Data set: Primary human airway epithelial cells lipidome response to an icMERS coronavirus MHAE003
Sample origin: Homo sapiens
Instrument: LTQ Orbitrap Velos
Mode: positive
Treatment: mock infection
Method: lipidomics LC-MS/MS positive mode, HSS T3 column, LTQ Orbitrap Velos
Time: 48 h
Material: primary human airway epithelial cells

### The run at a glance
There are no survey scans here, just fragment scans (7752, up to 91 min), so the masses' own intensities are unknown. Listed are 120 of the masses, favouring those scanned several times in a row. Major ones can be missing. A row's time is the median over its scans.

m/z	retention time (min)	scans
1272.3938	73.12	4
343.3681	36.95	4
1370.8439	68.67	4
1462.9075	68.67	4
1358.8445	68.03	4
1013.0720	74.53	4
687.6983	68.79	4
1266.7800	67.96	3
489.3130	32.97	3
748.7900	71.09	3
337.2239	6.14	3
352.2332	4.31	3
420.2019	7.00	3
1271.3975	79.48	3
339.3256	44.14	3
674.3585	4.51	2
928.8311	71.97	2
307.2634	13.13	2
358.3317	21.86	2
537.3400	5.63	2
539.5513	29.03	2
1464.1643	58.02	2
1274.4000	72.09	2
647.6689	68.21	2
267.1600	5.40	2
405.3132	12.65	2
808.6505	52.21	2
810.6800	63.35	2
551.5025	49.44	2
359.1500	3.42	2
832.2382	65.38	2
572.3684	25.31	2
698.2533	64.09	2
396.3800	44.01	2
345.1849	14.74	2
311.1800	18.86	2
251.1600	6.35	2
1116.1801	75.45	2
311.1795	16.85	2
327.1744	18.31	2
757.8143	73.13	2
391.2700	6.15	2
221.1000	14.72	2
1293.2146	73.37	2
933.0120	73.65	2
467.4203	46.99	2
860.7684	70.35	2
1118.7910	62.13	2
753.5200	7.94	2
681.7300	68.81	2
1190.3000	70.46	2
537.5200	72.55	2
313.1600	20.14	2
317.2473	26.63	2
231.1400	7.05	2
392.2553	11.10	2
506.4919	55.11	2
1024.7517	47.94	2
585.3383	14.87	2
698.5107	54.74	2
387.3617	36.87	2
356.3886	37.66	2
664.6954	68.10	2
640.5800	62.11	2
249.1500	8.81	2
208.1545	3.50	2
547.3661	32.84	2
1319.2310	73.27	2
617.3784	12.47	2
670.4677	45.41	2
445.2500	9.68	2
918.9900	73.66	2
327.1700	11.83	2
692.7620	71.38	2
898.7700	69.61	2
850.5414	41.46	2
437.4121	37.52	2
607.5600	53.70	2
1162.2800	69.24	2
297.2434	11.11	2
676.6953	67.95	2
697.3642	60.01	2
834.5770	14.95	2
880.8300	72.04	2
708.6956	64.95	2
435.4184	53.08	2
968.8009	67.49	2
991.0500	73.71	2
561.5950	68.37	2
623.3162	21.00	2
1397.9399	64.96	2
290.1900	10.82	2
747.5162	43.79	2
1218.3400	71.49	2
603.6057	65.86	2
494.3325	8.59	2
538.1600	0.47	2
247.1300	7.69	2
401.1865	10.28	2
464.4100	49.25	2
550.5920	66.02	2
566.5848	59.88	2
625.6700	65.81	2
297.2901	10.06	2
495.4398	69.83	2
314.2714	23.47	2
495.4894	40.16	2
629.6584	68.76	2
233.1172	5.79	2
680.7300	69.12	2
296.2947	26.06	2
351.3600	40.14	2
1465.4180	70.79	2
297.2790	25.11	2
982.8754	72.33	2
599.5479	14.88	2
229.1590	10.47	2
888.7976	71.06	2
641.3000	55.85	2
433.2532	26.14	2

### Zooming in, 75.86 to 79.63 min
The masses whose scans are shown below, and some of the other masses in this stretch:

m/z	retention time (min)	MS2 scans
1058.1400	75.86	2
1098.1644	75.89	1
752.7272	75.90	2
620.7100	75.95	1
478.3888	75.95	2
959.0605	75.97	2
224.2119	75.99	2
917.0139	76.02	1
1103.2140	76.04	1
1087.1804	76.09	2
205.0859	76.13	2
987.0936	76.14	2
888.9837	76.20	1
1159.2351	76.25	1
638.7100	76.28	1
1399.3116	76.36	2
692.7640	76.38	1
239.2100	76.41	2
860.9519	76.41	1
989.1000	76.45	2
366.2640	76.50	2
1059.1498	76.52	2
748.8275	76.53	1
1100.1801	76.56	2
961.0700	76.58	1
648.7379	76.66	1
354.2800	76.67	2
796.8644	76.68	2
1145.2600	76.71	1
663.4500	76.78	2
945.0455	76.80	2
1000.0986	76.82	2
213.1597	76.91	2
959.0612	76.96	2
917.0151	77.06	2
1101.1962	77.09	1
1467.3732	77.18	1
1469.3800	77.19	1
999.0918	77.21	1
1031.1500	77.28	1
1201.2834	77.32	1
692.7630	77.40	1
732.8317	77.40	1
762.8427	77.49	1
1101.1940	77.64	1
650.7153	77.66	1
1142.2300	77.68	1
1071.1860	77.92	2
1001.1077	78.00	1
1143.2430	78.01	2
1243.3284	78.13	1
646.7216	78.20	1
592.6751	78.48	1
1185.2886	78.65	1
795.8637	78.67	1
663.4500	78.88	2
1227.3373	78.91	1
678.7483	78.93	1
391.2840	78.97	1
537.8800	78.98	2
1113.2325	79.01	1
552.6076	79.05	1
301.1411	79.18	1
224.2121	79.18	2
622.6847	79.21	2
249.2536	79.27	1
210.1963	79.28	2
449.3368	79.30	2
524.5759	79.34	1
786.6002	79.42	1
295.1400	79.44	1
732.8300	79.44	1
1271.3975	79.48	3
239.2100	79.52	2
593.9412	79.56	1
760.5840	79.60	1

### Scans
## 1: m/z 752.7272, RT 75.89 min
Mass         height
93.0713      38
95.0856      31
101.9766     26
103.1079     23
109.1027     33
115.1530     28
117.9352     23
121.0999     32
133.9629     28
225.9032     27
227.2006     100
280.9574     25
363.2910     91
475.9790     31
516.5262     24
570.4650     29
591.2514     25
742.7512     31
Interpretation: Tentatively the lipid CE 24:1 (C51H90O2, [M+NH4]+).

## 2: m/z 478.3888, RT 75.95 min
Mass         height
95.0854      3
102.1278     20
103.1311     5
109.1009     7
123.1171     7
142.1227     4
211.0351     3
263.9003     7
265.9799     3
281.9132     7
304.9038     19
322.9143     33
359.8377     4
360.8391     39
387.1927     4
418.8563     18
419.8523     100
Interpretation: By mass alone: 123.1171 C9H15+, 109.1009 C8H13+, 102.1278 C6H16N+.

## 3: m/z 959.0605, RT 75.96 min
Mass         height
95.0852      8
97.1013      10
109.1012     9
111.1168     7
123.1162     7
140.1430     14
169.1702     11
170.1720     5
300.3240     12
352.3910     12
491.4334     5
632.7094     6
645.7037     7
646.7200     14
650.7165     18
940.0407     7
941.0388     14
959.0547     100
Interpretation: By mass alone: 169.1702 C10H21N2+, 140.1430 C9H18N+, 123.1162 C9H15+, 111.1168 C8H15+, 109.1012 C8H13+, 97.1013 C7H13+, 95.0852 C7H11+.

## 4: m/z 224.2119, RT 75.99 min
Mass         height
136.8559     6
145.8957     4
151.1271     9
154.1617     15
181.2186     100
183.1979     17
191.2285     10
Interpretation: Composition C13H26N3+; not identified further. A better scan would help confirm this. Some main peaks are unassigned, so the spectrum may be mixed.

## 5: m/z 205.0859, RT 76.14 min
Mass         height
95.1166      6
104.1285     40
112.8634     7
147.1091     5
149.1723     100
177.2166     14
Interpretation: Best ion formula, uncertain: C12H13O3+. A better scan would help confirm this. Some main peaks are unassigned, so the spectrum may be mixed.

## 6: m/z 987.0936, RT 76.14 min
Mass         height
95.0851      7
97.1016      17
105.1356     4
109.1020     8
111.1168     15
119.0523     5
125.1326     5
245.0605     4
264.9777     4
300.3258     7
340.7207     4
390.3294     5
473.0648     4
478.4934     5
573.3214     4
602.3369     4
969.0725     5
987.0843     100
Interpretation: By mass alone: 125.1326 C9H17+, 111.1168 C8H15+, 109.1020 C8H13+, 97.1016 C7H13+, 95.0851 C7H11+.

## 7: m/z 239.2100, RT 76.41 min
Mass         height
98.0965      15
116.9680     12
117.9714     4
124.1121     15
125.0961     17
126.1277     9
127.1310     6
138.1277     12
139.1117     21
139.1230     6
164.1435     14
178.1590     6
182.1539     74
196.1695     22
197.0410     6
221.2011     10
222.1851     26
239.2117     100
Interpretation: Likely formula C14H26N2O ([M+H]+, ion C14H27N2O+). Confidence 0.71.
Annotated peaks:
239.2117 = C14H27N2O+ (precursor)
222.1851 = C14H24NO+
221.2011 = C14H25N2+
196.1695 = C12H22NO+
182.1539 = C11H20NO+
178.1590 = C12H20N+
164.1435 = C11H18N+
139.1230 = C8H15N2+
139.1117 = C9H15O+
138.1277 = C9H16N+
126.1277 = C8H16N+
125.0961 = C8H13O+
124.1121 = C8H14N+
98.0965 = C6H12N+

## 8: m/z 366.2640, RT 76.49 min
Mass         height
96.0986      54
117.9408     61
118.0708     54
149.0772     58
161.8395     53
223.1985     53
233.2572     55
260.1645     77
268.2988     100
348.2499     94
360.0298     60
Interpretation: Best ion formula, uncertain: C21H36NO4+. A better scan would help confirm this.

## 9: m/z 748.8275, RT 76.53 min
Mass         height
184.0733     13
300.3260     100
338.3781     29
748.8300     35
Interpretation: Tentative formulas, best first: C51H106NO+ 0.85. Assuming C51H106NO+: fragments: 338.3781 C23H48N+, 300.3260 C19H42NO+.

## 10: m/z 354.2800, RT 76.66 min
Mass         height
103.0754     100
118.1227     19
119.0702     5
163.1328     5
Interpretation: By mass alone: 163.1328 C8H19O3+, 119.0702 C5H11O3+, 118.1227 C6H16NO+.

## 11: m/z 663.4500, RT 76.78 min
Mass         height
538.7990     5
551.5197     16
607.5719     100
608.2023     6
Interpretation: Composition C42H64O4P+; not identified further. A better scan would help confirm this. Some main peaks are unassigned, so the spectrum may be mixed.

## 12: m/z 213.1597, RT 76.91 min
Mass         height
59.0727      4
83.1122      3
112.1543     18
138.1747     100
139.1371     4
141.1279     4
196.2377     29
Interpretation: Composition C11H21N2O2+; not identified further. A better scan would help confirm this. Some main peaks are unassigned, so the spectrum may be mixed.

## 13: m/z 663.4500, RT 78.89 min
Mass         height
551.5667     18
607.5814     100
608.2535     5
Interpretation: Composition C42H64O4P+; not identified further. A better scan would help confirm this. Some main peaks are unassigned, so the spectrum may be mixed.

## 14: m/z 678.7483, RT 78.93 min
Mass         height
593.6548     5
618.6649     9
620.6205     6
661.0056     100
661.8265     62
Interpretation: Likely inorganic or metal-containing ion. A better scan would help confirm this. Confidence 0.69.

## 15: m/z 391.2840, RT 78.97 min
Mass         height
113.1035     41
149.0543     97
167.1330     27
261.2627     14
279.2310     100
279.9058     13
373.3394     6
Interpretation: Best ion formula, uncertain: C24H39O4+. Some main peaks are unassigned, so the spectrum may be mixed.

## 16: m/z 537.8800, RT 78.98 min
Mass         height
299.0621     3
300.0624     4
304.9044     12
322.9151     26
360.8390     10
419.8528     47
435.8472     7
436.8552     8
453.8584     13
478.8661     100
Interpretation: Likely inorganic or metal-containing ion. Confidence 0.80.

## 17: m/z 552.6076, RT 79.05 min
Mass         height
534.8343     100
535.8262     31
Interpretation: Likely inorganic or metal-containing ion. A better scan would help confirm this. Confidence 0.77.

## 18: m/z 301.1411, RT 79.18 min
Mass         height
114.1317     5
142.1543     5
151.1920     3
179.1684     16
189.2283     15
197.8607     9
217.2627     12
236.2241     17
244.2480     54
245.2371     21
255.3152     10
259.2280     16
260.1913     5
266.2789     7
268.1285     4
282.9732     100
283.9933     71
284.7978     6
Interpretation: Best ion formula, uncertain: C16H22NaO4+. Another ion of the same compound would help confirm this.

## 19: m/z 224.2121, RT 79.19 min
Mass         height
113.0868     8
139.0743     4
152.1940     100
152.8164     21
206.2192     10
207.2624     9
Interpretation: Composition C13H26N3+; not identified further. A better scan would help confirm this. Some main peaks are unassigned, so the spectrum may be mixed.

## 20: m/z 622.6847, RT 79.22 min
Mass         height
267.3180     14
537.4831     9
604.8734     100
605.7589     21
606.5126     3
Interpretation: Best ion formula, uncertain: C42H88NO+. A better scan would help confirm this.

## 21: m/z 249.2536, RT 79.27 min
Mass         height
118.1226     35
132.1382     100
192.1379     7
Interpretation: By mass alone: 132.1382 C7H18NO+, 118.1226 C6H16NO+.

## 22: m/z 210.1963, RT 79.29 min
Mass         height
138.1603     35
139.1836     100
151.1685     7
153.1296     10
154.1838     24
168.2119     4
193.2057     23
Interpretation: Composition C12H24N3+; not identified further. A better scan would help confirm this. Some main peaks are unassigned, so the spectrum may be mixed.

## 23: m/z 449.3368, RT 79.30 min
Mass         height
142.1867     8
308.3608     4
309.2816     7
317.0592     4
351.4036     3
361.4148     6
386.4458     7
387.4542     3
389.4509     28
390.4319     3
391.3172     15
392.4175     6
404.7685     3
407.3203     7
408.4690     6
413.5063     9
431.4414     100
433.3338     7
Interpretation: Best ion formula, uncertain: C26H45N2O4+. A better scan would help confirm this. Some main peaks are unassigned, so the spectrum may be mixed.

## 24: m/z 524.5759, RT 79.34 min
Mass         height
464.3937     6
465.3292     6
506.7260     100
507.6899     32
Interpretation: Best ion formula, uncertain: C35H74NO+.

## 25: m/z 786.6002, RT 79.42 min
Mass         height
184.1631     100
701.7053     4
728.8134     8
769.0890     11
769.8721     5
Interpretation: Best ion formula, uncertain: C44H85NO8P+. Some main peaks are unassigned, so the spectrum may be mixed.

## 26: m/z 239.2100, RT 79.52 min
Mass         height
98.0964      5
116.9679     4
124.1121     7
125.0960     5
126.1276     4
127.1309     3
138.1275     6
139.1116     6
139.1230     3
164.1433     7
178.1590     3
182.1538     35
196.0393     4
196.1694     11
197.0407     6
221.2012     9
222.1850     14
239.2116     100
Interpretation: Likely formula C14H26N2O ([M+H]+, ion C14H27N2O+). Confidence 0.71.
Annotated peaks:
239.2116 = C14H27N2O+ (precursor)
222.1850 = C14H24NO+
221.2012 = C14H25N2+
196.1694 = C12H22NO+
182.1538 = C11H20NO+
178.1590 = C12H20N+
164.1433 = C11H18N+
139.1230 = C8H15N2+
139.1116 = C9H15O+
138.1275 = C9H16N+
126.1276 = C8H16N+
125.0960 = C8H13O+
124.1121 = C8H14N+
98.0964 = C6H12N+

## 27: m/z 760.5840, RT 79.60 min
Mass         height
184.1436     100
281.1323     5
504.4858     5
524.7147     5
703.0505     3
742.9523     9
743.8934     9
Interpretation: Best ion formula, uncertain: C42H83NO8P+. A better scan would help confirm this. Some main peaks are unassigned, so the spectrum may be mixed.

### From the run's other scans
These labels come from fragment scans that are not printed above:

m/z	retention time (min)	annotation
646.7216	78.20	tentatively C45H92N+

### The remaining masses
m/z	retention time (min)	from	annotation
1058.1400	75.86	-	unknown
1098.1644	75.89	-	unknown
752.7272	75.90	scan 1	tentatively CE 24:1, C51H90O2 [M+NH4]+
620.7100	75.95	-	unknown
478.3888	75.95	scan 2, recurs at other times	unknown (perhaps background, or a peak's tail)
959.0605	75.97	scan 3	unknown
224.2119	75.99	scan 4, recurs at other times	probably C13H26N3+ (the spectrum may be mixed) (perhaps background, or a peak's tail)
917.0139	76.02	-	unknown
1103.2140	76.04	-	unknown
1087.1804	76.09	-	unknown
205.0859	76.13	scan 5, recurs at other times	tentatively C12H13O3+ (the spectrum may be mixed) (perhaps background, or a peak's tail)
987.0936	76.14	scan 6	unknown
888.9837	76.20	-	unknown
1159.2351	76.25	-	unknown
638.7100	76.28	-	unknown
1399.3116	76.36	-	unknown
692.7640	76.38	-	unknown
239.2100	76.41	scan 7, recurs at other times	probably C14H26N2O [M+H]+ (perhaps background, or a peak's tail)
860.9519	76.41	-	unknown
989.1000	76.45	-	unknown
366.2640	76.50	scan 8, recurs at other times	tentatively C21H36NO4+ (perhaps background, or a peak's tail)
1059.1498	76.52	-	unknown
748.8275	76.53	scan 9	unknown
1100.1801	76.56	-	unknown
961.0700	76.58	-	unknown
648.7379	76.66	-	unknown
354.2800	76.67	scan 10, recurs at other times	unknown (perhaps background, or a peak's tail)
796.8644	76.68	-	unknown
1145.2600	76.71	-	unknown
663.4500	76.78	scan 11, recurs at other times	probably C42H64O4P+ (the spectrum may be mixed) (perhaps background, or a peak's tail)
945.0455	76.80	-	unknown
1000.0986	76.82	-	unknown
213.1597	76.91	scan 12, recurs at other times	probably C11H21N2O2+ (the spectrum may be mixed) (perhaps background, or a peak's tail)
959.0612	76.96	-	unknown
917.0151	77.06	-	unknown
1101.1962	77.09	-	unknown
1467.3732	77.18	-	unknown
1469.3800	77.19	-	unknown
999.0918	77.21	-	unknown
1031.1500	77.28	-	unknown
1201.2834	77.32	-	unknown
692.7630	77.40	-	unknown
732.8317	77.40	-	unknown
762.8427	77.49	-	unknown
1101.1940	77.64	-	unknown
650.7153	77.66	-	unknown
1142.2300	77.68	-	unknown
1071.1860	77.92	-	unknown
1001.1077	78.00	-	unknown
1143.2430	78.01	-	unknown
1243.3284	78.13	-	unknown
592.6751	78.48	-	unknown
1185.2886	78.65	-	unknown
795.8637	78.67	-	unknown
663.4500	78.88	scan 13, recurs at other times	probably C42H64O4P+ (the spectrum may be mixed) (perhaps background, or a peak's tail)
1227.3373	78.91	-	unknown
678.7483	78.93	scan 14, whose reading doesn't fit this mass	unknown
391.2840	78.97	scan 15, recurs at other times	tentatively C24H39O4+ (the spectrum may be mixed) (perhaps background, or a peak's tail)
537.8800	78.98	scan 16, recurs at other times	probably an inorganic or metal-containing ion (perhaps background, or a peak's tail)
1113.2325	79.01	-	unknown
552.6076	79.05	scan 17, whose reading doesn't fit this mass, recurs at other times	unknown (perhaps background, or a peak's tail)
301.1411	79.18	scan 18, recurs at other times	tentatively C16H22NaO4+ (perhaps background, or a peak's tail)
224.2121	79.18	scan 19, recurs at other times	probably C13H26N3+ (the spectrum may be mixed) (perhaps background, or a peak's tail)
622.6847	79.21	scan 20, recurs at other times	tentatively C42H88NO+ (perhaps background, or a peak's tail)
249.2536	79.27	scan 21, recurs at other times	unknown (perhaps background, or a peak's tail)
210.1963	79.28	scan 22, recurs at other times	probably C12H24N3+ (the spectrum may be mixed) (perhaps background, or a peak's tail)
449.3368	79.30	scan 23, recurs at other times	tentatively C26H45N2O4+ (the spectrum may be mixed) (perhaps background, or a peak's tail)
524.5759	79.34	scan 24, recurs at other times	tentatively C35H74NO+ (perhaps background, or a peak's tail)
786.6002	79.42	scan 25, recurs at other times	tentatively C44H85NO8P+ (the spectrum may be mixed) (perhaps background, or a peak's tail)
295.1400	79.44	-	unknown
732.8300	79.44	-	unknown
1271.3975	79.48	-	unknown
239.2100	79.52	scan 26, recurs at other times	probably C14H26N2O [M+H]+ (perhaps background, or a peak's tail)
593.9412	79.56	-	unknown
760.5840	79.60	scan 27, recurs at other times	tentatively C42H83NO8P+ (the spectrum may be mixed) (perhaps background, or a peak's tail)